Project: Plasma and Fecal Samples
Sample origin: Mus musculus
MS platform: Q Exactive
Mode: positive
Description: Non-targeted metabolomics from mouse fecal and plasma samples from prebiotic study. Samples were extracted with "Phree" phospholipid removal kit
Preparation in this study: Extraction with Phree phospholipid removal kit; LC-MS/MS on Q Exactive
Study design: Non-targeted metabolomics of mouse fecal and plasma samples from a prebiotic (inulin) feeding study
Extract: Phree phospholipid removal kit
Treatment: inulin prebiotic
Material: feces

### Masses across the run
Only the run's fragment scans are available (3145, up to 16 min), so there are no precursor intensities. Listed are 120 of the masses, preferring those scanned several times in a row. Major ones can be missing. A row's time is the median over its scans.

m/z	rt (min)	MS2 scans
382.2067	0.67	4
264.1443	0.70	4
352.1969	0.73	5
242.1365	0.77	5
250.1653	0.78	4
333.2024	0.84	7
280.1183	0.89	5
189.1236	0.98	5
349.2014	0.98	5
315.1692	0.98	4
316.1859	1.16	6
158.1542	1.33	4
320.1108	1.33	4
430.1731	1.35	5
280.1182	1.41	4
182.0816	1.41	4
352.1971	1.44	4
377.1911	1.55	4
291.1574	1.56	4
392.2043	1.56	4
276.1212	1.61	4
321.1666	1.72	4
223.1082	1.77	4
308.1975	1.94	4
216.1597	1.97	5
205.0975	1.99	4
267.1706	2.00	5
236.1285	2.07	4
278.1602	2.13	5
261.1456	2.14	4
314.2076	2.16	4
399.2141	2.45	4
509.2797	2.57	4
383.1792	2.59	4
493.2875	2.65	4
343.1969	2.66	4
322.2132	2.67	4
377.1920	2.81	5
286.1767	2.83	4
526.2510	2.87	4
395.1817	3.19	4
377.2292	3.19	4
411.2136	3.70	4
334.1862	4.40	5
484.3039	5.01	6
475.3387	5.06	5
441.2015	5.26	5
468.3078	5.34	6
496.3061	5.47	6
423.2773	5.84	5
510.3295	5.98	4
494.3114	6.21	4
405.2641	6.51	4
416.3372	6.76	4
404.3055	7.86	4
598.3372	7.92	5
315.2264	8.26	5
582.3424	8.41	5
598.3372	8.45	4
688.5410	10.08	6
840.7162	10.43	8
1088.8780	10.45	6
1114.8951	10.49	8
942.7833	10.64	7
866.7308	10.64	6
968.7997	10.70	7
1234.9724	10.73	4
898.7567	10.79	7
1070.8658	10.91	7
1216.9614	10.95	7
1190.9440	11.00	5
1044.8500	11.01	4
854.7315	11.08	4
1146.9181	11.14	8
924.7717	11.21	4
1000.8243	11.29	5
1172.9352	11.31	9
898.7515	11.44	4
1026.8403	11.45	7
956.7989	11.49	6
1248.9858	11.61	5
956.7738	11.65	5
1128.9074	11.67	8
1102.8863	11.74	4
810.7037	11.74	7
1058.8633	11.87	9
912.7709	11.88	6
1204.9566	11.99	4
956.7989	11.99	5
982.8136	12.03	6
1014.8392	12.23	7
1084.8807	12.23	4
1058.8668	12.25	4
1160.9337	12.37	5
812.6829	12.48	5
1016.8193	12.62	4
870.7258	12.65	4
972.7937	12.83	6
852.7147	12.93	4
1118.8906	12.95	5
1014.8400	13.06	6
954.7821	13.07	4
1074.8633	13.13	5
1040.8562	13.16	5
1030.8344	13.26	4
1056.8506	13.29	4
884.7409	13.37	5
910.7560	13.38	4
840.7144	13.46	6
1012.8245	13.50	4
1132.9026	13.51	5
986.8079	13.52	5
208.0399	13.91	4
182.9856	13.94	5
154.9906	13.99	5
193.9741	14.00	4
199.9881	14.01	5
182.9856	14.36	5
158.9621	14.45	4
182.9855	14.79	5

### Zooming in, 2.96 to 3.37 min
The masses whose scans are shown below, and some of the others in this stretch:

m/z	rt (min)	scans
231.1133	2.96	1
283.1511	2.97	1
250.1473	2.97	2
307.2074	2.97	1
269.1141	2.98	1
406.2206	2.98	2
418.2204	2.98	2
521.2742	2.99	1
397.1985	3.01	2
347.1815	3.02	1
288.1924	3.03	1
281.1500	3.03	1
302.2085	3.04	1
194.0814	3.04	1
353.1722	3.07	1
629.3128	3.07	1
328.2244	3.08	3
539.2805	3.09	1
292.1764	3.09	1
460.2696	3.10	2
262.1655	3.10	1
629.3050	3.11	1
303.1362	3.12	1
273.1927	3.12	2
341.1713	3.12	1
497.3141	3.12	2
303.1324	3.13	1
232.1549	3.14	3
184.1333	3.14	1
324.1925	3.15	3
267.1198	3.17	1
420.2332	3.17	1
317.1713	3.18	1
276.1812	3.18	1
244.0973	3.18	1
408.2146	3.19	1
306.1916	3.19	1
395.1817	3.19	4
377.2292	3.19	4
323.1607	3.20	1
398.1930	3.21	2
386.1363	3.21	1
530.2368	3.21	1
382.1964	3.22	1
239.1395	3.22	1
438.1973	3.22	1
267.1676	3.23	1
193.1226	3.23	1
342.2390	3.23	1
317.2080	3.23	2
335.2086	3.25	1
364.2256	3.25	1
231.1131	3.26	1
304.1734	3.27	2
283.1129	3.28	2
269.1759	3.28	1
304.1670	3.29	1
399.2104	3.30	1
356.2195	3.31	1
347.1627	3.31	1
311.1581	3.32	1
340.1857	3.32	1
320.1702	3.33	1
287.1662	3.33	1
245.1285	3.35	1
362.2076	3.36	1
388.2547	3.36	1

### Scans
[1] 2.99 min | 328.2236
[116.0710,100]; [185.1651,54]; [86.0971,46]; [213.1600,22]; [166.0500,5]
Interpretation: C16H30N3O4+; most likely C16H29N3O4 as [M+H]+. No structure assigned. (p = 0.97). Class: Carboxylic acids and derivatives.
Ranked candidates for C16H29N3O4 [M+H]+: Ile-Val-Pro, CCC(C)C(N)C(=O)NC(C(=O)N1CCCC1C(=O)O)C(C)C 0.10 | Val-Ile-Pro, CCC(C)C(NC(=O)C(N)C(C)C)C(=O)N1CCCC1C(=O)O 0.08 | Leu-Val-Pro, CC(C)CC(N)C(=O)NC(C(=O)N1CCCC1C(=O)O)C(C)C 0.06 | Val-Leu-Pro, CC(C)CC(NC(=O)C(N)C(C)C)C(=O)N1CCCC1C(=O)O 0.04 | something else 0.72
Peak formulas, by exact mass: 86.0971 C5H12N+ | 116.0710 C5H10NO2+ | 166.0500 C8H8NO3+ | 185.1651 C10H21N2O+ (loss of C6H9NO3) | 213.1600 C11H21N2O2+ (loss of C5H9NO2)

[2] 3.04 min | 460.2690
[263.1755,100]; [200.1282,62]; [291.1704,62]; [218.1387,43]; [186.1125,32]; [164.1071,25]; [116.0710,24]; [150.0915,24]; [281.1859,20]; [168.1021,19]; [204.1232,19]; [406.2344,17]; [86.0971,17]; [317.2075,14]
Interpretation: Ion formula probably C26H38NO6+. This spectrum alone may not be enough to confirm it. (p = 0.59).
Ranked candidates: CC(=O)OC(C)C=CC(=O)NC1CC(C)C(CC=C(C)C=CC2OCCC3(CO3)C2O)OC1C as [M+H-H2O]+ 0.10 | Spliceostatin E, CC(=O)OC(C)C=CC(=O)NC1CC(C)C(CC=C(C)C=CC2CC(C)=CC(=O)O2)OC1C as [M+H]+ 0.06 | something else 0.84
Peak formulas, by exact mass: 86.0971 C5H12N+ | 116.0710 C5H10NO2+ | 150.0915 C9H12NO+ | 164.1071 C10H14NO+ | 168.1021 C9H14NO2+ | 186.1125 C9H16NO3+ | 200.1282 C10H18NO3+ | 204.1232 C9H18NO4+ | 218.1387 C10H20NO4+ | 406.2344 C23H34O6+•

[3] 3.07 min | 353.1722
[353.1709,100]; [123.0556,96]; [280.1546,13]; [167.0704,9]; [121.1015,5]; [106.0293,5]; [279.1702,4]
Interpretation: Low-mass fragments fit 123.0556 C6H7N2O+, 121.1015 C9H13+. Ranked ion formulas (unconfirmed): C17H25N2O6+ 0.49. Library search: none.

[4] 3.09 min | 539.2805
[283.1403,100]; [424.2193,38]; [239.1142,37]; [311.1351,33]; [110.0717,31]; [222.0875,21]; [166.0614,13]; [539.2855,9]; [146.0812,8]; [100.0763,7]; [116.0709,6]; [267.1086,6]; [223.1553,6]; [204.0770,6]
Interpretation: Low-mass fragments fit 146.0812 C6H12NO3+, 116.0709 C5H10NO2+, 100.0763 C5H10NO+. No formula scored well. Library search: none.

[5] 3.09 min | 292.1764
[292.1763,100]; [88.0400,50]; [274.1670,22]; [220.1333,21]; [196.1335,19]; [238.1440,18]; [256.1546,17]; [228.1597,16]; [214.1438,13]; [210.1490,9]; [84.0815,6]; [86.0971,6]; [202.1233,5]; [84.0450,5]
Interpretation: Neutral losses: H2O to 274.1670, 2 H2O to 256.1546, 3 H2O to 238.1440, CH2O2 + H2O to 228.1597. Low-mass fragments fit 88.0400 C3H6NO2+, 86.0971 C5H12N+, 84.0815 C5H10N+, 84.0450 C4H6NO+. No formula scored well. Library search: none.

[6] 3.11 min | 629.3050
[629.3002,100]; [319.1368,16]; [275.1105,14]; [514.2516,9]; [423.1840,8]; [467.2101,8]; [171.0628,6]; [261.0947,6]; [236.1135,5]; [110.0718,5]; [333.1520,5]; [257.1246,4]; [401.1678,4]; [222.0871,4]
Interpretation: No formula scored well. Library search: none.

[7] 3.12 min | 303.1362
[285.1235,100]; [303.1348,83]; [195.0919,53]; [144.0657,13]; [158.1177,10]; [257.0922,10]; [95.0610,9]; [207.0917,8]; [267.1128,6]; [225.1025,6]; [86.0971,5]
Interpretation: Low-mass fragments fit 144.0657 C6H10NO3+, 95.0610 C5H7N2+. No formula scored well. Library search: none.

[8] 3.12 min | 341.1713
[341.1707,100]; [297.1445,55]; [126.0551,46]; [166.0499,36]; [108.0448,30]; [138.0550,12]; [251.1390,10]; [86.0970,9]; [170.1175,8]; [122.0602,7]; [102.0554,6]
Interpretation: Reads as metal adduct ion. (p = 0.56)

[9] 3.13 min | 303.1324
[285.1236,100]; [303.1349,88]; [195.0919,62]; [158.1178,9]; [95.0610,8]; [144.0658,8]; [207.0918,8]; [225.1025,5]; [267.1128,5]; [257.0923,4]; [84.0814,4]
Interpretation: C16H19N2O4+; most likely C16H18N2O4 as [M+H]+. No structure assigned. This scan alone may not settle the call. (p = 0.77).
Ranked candidates for C16H18N2O4 [M+H]+: Aspergillspin B, OCC(O)C(O)CC(O)c1nccc2c1[nH]c1ccccc12 0.38 | something else 0.62
Peak formulas, by exact mass: 84.0814 C5H10N+ | 95.0610 C5H7N2+ | 144.0658 C6H10NO3+ (loss of C10H9NO) | 195.0919 C13H11N2+ (loss of C3H8O4) | 207.0918 C14H11N2+ | 225.1025 C14H13N2O+ (loss of C2H6O3) | 257.0923 C14H13N2O3+ (loss of C2H6O) | 267.1128 C16H15N2O2+ (loss of 2 H2O) | 285.1236 C16H17N2O3+ (loss of H2O) | 303.1349 C16H19N2O4+ precursor

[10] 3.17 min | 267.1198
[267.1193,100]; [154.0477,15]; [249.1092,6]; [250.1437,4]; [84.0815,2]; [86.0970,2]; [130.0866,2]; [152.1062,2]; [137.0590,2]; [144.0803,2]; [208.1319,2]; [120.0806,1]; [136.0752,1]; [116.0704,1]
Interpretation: Neutral losses: H2O to 249.1092. Low-mass fragments fit 144.0803 C10H10N+, 130.0866 C6H12NO2+, 120.0806 C8H10N+, 116.0704 C5H10NO2+. No formula scored well. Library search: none.

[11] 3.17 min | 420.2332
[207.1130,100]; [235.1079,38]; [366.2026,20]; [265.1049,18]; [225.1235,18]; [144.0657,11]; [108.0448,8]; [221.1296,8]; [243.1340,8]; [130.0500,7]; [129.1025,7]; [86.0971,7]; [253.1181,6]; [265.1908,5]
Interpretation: Neutral losses: 3 H2O to 366.2026. Low-mass fragments fit 144.0657 C6H10NO3+, 130.0500 C5H8NO3+, 129.1025 C6H13N2O+, 108.0448 C6H6NO+, 86.0971 C5H12N+. No formula scored well. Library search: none.

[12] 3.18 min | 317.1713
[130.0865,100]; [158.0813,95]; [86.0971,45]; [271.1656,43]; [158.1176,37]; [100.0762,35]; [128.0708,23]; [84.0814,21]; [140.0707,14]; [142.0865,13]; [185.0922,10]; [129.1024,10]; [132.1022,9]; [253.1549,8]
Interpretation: Ion formula probably C14H25N2O6+. (p = 0.67). Class: Carboxylic acids and derivatives.
Peak formulas, by exact mass: 84.0814 C5H10N+ | 86.0971 C5H12N+ | 100.0762 C5H10NO+ | 128.0708 C6H10NO2+ (loss of C8H15NO4) | 129.1024 C6H13N2O+ (loss of C8H12O5) | 130.0865 C6H12NO2+ (loss of C8H13NO4) | 132.1022 C6H14NO2+ (loss of C8H11NO4) | 140.0707 C7H10NO2+ (loss of C7H15NO4) | 142.0865 C7H12NO2+ (loss of C7H13NO4) | 158.0813 C7H12NO3+ (loss of C7H13NO3) | 158.1176 C8H16NO2+ (loss of C6H9NO4) | 185.0922 C8H13N2O3+ (loss of C6H12O3) | 253.1549 C13H21N2O3+ (loss of CH2O2 + H2O) | 271.1656 C13H23N2O4+ (loss of CH2O2)

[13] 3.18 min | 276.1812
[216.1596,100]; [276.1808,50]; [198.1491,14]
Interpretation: C13H26NO5+; most likely C13H25NO5 as [M+H]+. No structure assigned. (p = 0.95).
Peak formulas, by exact mass: 198.1491 C11H20NO2+ (loss of C2H6O3) | 216.1596 C11H22NO3+ (loss of C2H4O2) | 276.1808 C13H26NO5+ precursor

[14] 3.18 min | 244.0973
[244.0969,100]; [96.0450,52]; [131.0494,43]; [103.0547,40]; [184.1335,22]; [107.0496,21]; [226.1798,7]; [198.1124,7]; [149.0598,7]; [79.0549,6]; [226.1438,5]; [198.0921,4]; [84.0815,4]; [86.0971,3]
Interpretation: Composition C14H14NO3+; not identified further. (p = 0.94).
Peak formulas, by exact mass: 79.0549 C6H7+ (loss of C8H7NO3) | 96.0450 C5H6NO+ (loss of C9H8O2) | 103.0547 C8H7+ (loss of C6H7NO3) | 107.0496 C7H7O+ (loss of C7H7NO2) | 131.0494 C9H7O+ (loss of C5H7NO2) | 149.0598 C9H9O2+ (loss of C5H5NO) | 198.0921 C13H12NO+ (loss of CH2O2) | 244.0969 C14H14NO3+ precursor

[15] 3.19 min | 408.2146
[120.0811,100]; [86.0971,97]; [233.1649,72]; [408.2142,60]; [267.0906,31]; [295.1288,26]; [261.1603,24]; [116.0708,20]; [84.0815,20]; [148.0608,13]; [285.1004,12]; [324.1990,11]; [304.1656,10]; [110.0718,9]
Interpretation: C20H30N3O6+; most likely C20H29N3O6 as [M+H]+. No structure assigned. (p = 0.95). Class: Polypeptides.
Ranked candidates for C20H29N3O6 [M+H]+: Leu-Phe-Glu, CC(C)CC(N)C(=O)NC(Cc1ccccc1)C(=O)NC(CCC(=O)O)C(=O)O 0.28 | Ile-Phe-Glu, CCC(C)C(N)C(=O)NC(Cc1ccccc1)C(=O)NC(CCC(=O)O)C(=O)O 0.17 | something else 0.55
Peak formulas, by exact mass: 84.0815 C5H10N+ | 86.0971 C5H12N+ | 110.0718 C5H8N3+ | 116.0708 C5H10NO2+ | 120.0811 C8H10N+ | 148.0608 C5H10NO4+ | 233.1649 C14H21N2O+ (loss of C6H9NO5) | 261.1603 C15H21N2O2+ (loss of C5H9NO4) | 295.1288 C14H19N2O5+ (loss of C6H11NO) | 304.1656 C16H22N3O3+ (loss of C4H8O3) | 408.2142 C20H30N3O6+ precursor

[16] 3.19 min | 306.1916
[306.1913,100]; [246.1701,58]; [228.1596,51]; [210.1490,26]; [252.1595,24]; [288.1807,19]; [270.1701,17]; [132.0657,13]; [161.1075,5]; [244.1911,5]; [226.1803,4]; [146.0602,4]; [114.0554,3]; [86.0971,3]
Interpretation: C14H28NO6+; most likely C14H27NO6 as [M+H]+. No structure assigned. (p = 0.96).
Peak formulas, by exact mass: 86.0971 C5H12N+ | 114.0554 C5H8NO2+ (loss of C9H20O4) | 132.0657 C5H10NO3+ (loss of C9H18O3) | 146.0602 C9H8NO+ | 210.1490 C12H20NO2+ | 226.1803 C13H24NO2+ (loss of CH4O4) | 228.1596 C12H22NO3+ (loss of C2H6O3) | 244.1911 C13H26NO3+ (loss of CH2O3) | 246.1701 C12H24NO4+ (loss of C2H4O2) | 252.1595 C14H22NO3+ (loss of 3 H2O) | 270.1701 C14H24NO4+ (loss of 2 H2O) | 288.1807 C14H26NO5+ (loss of H2O) | 306.1913 C14H28NO6+ precursor

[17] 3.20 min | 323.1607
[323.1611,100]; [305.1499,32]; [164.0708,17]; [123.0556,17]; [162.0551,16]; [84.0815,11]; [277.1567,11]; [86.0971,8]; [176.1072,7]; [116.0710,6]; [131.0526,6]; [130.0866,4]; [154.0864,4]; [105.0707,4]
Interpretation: Ion formula probably C16H23N2O5+. (p = 0.74).
Peak formulas, by exact mass: 84.0815 C5H10N+ | 86.0971 C5H12N+ | 105.0707 C8H9+ | 116.0710 C5H10NO2+ | 123.0556 C6H7N2O+ | 130.0866 C6H12NO2+ (loss of C10H11NO3) | 154.0864 C8H12NO2+ (loss of C8H11NO3) | 162.0551 C9H8NO2+ (loss of C7H15NO3) | 164.0708 C9H10NO2+ (loss of C7H13NO3) | 176.1072 C11H14NO+ (loss of C5H9NO4) | 305.1499 C16H21N2O4+ (loss of H2O) | 323.1611 C16H23N2O5+ precursor

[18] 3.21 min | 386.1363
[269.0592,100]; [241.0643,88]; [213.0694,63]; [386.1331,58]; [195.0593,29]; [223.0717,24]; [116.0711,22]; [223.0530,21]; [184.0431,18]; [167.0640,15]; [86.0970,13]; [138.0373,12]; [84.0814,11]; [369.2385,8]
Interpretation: Low-mass fragments fit 116.0711 C5H10NO2+, 86.0970 C5H12N+, 84.0814 C5H10N+. Ranked ion formulas (unconfirmed): C16H24N3O6S+ 0.11. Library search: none.

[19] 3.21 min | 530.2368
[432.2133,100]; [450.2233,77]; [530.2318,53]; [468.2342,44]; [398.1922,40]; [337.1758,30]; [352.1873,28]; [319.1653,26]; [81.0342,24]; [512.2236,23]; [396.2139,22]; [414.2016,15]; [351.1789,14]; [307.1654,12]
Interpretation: Low-mass fragments fit 81.0342 C5H5O+. Ranked ion formulas (unconfirmed): C23H36N3O11+ 0.13. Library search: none.

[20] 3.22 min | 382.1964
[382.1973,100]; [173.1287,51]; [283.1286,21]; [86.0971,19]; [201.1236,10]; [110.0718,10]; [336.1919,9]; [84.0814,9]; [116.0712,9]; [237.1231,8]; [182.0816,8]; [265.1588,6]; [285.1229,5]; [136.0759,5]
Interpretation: C18H28N3O6+; most likely C18H27N3O6 as [M+H]+. No structure assigned. This scan alone may not settle the call. (p = 0.70).
Ranked candidates for C18H27N3O6 [M+H]+: Ser-Ile-Tyr, CCC(C)C(NC(=O)C(N)CO)C(=O)NC(Cc1ccc(O)cc1)C(=O)O 0.10 | Ser-Leu-Tyr, CC(C)CC(NC(=O)C(N)CO)C(=O)NC(Cc1ccc(O)cc1)C(=O)O 0.09 | Ile-Ser-Tyr, CCC(C)C(N)C(=O)NC(CO)C(=O)NC(Cc1ccc(O)cc1)C(=O)O 0.09 | Leu-Ser-Tyr, CC(C)CC(N)C(=O)NC(CO)C(=O)NC(Cc1ccc(O)cc1)C(=O)O 0.04 | Thr-Val-Tyr, CC(C)C(NC(=O)C(N)C(C)O)C(=O)NC(Cc1ccc(O)cc1)C(=O)O 0.03 | something else 0.65
Peak formulas, by exact mass: 84.0814 C5H10N+ | 86.0971 C5H12N+ | 110.0718 C5H8N3+ | 116.0712 C5H10NO2+ | 136.0759 C8H10NO+ | 173.1287 C8H17N2O2+ | 182.0816 C9H12NO3+ | 201.1236 C9H17N2O3+ (loss of C9H11NO3) | 237.1231 C12H17N2O3+ (loss of C6H11NO3) | 265.1588 C17H19N3+• | 283.1286 C13H19N2O5+ (loss of C5H9NO) | 285.1229 C16H17N2O3+ | 336.1919 C17H26N3O4+ (loss of CH2O2) | 382.1973 C18H28N3O6+ precursor

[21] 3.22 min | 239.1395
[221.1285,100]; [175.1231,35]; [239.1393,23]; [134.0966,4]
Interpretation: C12H19N2O3+; most likely C12H18N2O3 as [M+H]+. No structure assigned. (p = 0.83).
Peak formulas, by exact mass: 134.0966 C9H12N+ (loss of C3H7NO3) | 175.1231 C11H15N2+ (loss of CH2O2 + H2O) | 221.1285 C12H17N2O2+ (loss of H2O) | 239.1393 C12H19N2O3+ precursor

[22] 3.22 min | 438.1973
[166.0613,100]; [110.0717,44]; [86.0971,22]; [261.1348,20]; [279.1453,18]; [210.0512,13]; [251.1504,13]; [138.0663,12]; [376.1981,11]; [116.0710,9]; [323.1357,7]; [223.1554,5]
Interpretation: C19H28N5O7+; most likely C19H27N5O7 as [M+H]+. No structure assigned. (p = 0.86). Class: Carboxylic acids and derivatives.
Peak formulas, by exact mass: 86.0971 C5H12N+ | 110.0717 C5H8N3+ | 116.0710 C5H10NO2+ | 138.0663 C6H8N3O+ | 166.0613 C7H8N3O2+ | 210.0512 C8H8N3O4+ | 323.1357 C14H19N4O5+ (loss of C5H9NO2) | 376.1981 C18H26N5O4+ (loss of CH2O3)

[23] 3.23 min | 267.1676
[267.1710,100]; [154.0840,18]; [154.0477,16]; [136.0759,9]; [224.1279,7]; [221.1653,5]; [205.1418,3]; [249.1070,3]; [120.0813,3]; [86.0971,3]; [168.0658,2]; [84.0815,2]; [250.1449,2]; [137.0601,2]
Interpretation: Ion formula probably C14H23N2O3+.

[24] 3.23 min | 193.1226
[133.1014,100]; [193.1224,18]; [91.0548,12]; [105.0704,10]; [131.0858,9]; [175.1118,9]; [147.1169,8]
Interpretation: Composition C12H17O2+; not identified further. (p = 1.00).
Peak formulas, by exact mass: 91.0548 C7H7+ (loss of C5H10O2) | 105.0704 C8H9+ (loss of C4H8O2) | 131.0858 C10H11+ (loss of C2H6O2) | 133.1014 C10H13+ (loss of C2H4O2) | 147.1169 C11H15+ (loss of CH2O2) | 175.1118 C12H15O+ (loss of H2O) | 193.1224 C12H17O2+ precursor

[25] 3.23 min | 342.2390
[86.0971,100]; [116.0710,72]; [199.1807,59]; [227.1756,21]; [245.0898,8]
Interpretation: Tentatively Ile-Ile-Pro, CCC(C)C(N)C(=O)NC(C(=O)N1CCCC1C(=O)O)C(C)CC or a related isomer (C17H31N3O4, [M+H]+). (p = 0.52). Class: Carboxylic acids and derivatives.
Ranked candidates for C17H31N3O4 [M+H]+: Ile-Ile-Pro, CCC(C)C(N)C(=O)NC(C(=O)N1CCCC1C(=O)O)C(C)CC 0.25 | Ile-Leu-Pro, CCC(C)C(N)C(=O)NC(CC(C)C)C(=O)N1CCCC1C(=O)O 0.08 | Leu-Ile-Pro, CCC(C)C(NC(=O)C(N)CC(C)C)C(=O)N1CCCC1C(=O)O 0.05 | Leu-Leu-Pro, CC(C)CC(N)C(=O)NC(CC(C)C)C(=O)N1CCCC1C(=O)O 0.05 | something else 0.57
Peak formulas, by exact mass: 86.0971 C5H12N+ | 116.0710 C5H10NO2+ | 199.1807 C11H23N2O+ (loss of C6H9NO3) | 227.1756 C12H23N2O2+ (loss of C5H9NO2)

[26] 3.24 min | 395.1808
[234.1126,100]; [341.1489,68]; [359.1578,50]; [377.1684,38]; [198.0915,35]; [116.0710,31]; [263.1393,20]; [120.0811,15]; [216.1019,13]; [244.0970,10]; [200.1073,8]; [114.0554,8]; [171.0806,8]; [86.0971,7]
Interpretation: C19H27N2O7+; most likely C19H26N2O7 as [M+H]+. No structure assigned. (p = 0.97). Class: Carboxylic acids and derivatives.
Peak formulas, by exact mass: 86.0971 C5H12N+ | 114.0554 C5H8NO2+ | 116.0710 C5H10NO2+ | 120.0811 C8H10N+ | 171.0806 C12H11O+ | 198.0915 C13H12NO+ (loss of C6H15NO6) | 200.1073 C13H14NO+ (loss of C6H13NO6) | 216.1019 C13H14NO2+ (loss of C6H13NO5) | 234.1126 C13H16NO3+ (loss of C6H11NO4) | 244.0970 C14H14NO3+ (loss of C5H13NO4) | 263.1393 C14H19N2O3+ (loss of C5H8O4) | 341.1489 C19H21N2O4+ (loss of 3 H2O)

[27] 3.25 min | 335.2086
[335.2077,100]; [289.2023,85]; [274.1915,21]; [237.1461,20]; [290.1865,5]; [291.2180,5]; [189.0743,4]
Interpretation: Ranked ion formulas (unconfirmed): C17H27N4O3+ 0.52. Top candidate: [M+H]+ of C17H26N4O3. Assuming C17H27N4O3+: fragment formulas: 291.2180 C16H27N4O+, 290.1865 C16H24N3O2+, 289.2023 C16H25N4O+, 274.1915 C16H24N3O+. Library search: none.

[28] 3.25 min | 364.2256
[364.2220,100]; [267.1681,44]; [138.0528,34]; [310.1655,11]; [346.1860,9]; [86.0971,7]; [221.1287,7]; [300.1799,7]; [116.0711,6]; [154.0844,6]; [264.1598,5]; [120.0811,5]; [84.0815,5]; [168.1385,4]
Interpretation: Low-mass fragments fit 120.0811 C8H10N+, 116.0711 C5H10NO2+, 86.0971 C5H12N+, 84.0815 C5H10N+. No formula scored well. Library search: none.

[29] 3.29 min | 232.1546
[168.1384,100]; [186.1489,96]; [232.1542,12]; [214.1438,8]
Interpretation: Composition C11H22NO4+; not identified further. (p = 1.00). Class: Carboxylic acids and derivatives.
Peak formulas, by exact mass: 168.1384 C10H18NO+ (loss of CH2O2 + H2O) | 186.1489 C10H20NO2+ (loss of CH2O2) | 214.1438 C11H20NO3+ (loss of H2O) | 232.1542 C11H22NO4+ precursor

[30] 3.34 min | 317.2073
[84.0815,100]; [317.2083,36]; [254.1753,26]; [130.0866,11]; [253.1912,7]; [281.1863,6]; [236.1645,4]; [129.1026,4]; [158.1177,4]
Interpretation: Ion formula probably C15H29N2O5+. (p = 0.61).
Peak formulas, by exact mass: 84.0815 C5H10N+ | 129.1026 C6H13N2O+ (loss of C9H16O4) | 130.0866 C6H12NO2+ (loss of C9H17NO3) | 158.1177 C8H16NO2+ (loss of C7H13NO3) | 236.1645 C14H22NO2+ | 253.1912 C14H25N2O2+ (loss of CH2O2 + H2O) | 254.1753 C14H24NO3+ (loss of CH5NO2) | 281.1863 C15H25N2O3+ (loss of 2 H2O) | 317.2083 C15H29N2O5+ precursor

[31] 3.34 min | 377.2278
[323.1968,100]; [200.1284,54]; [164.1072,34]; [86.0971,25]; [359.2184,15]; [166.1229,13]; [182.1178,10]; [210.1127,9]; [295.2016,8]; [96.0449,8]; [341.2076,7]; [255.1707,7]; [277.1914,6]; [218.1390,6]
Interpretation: C17H33N2O7+; most likely C17H32N2O7 as [M+H]+. No structure assigned. (p = 0.87).
Peak formulas, by exact mass: 86.0971 C5H12N+ | 96.0449 C5H6NO+ | 164.1072 C10H14NO+ | 166.1229 C10H16NO+ | 182.1178 C10H16NO2+ (loss of C7H17NO5) | 200.1284 C10H18NO3+ (loss of C7H15NO4) | 218.1390 C10H20NO4+ (loss of C7H13NO3) | 255.1707 C13H23N2O3+ (loss of C4H10O4) | 277.1914 C16H25N2O2+ | 295.2016 C16H27N2O3+ | 323.1968 C17H27N2O4+ (loss of 3 H2O) | 341.2076 C17H29N2O5+ (loss of 2 H2O) | 359.2184 C17H31N2O6+ (loss of H2O)

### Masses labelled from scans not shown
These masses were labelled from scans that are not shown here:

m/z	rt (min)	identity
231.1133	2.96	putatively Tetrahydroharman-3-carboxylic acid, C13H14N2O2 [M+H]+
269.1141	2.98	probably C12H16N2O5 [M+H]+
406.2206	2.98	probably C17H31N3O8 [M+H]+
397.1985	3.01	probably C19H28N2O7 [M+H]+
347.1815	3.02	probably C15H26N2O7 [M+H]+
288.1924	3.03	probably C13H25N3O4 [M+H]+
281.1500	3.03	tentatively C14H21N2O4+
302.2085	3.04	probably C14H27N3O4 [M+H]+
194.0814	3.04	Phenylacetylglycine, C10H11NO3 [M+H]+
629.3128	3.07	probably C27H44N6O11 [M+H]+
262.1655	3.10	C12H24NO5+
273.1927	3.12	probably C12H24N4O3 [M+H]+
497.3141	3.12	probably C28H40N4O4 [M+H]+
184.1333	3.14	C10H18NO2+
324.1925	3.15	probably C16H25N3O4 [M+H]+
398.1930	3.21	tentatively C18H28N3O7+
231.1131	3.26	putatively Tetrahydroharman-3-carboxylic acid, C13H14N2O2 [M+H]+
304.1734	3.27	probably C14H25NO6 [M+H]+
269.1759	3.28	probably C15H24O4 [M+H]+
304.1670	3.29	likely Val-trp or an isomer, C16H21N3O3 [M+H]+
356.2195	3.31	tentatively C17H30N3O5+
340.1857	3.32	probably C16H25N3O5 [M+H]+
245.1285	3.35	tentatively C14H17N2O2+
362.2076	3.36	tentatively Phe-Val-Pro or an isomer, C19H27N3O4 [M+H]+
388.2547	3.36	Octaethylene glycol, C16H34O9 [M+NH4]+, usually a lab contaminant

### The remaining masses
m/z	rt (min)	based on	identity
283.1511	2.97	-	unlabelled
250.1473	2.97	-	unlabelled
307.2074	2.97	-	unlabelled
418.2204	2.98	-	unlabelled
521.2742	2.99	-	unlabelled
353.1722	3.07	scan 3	unlabelled
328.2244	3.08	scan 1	probably C16H29N3O4 [M+H]+
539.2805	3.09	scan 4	unlabelled
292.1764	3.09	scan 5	unlabelled
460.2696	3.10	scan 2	tentatively C26H38NO6+
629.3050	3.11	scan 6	unlabelled
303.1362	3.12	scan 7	unlabelled
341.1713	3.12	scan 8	probably a metal adduct ion
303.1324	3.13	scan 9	probably C16H18N2O4 [M+H]+
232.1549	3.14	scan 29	C11H22NO4+
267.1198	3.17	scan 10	unlabelled
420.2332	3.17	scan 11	unlabelled
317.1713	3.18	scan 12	tentatively C14H25N2O6+
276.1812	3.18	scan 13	probably C13H25NO5 [M+H]+
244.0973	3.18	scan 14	C14H14NO3+
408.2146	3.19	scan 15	probably C20H29N3O6 [M+H]+
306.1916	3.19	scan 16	probably C14H27NO6 [M+H]+
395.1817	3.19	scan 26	probably C19H26N2O7 [M+H]+
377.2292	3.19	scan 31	probably C17H32N2O7 [M+H]+
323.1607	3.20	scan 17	tentatively C16H23N2O5+
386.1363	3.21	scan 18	unlabelled
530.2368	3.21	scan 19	unlabelled
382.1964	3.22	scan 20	probably C18H27N3O6 [M+H]+
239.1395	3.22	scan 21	probably C12H18N2O3 [M+H]+
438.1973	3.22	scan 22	probably C19H27N5O7 [M+H]+
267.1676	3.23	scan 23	tentatively C14H23N2O3+
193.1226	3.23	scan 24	C12H17O2+
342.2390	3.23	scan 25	tentatively Ile-Ile-Pro or an isomer, C17H31N3O4 [M+H]+
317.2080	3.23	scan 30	tentatively C15H29N2O5+
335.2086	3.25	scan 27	unlabelled
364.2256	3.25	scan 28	unlabelled
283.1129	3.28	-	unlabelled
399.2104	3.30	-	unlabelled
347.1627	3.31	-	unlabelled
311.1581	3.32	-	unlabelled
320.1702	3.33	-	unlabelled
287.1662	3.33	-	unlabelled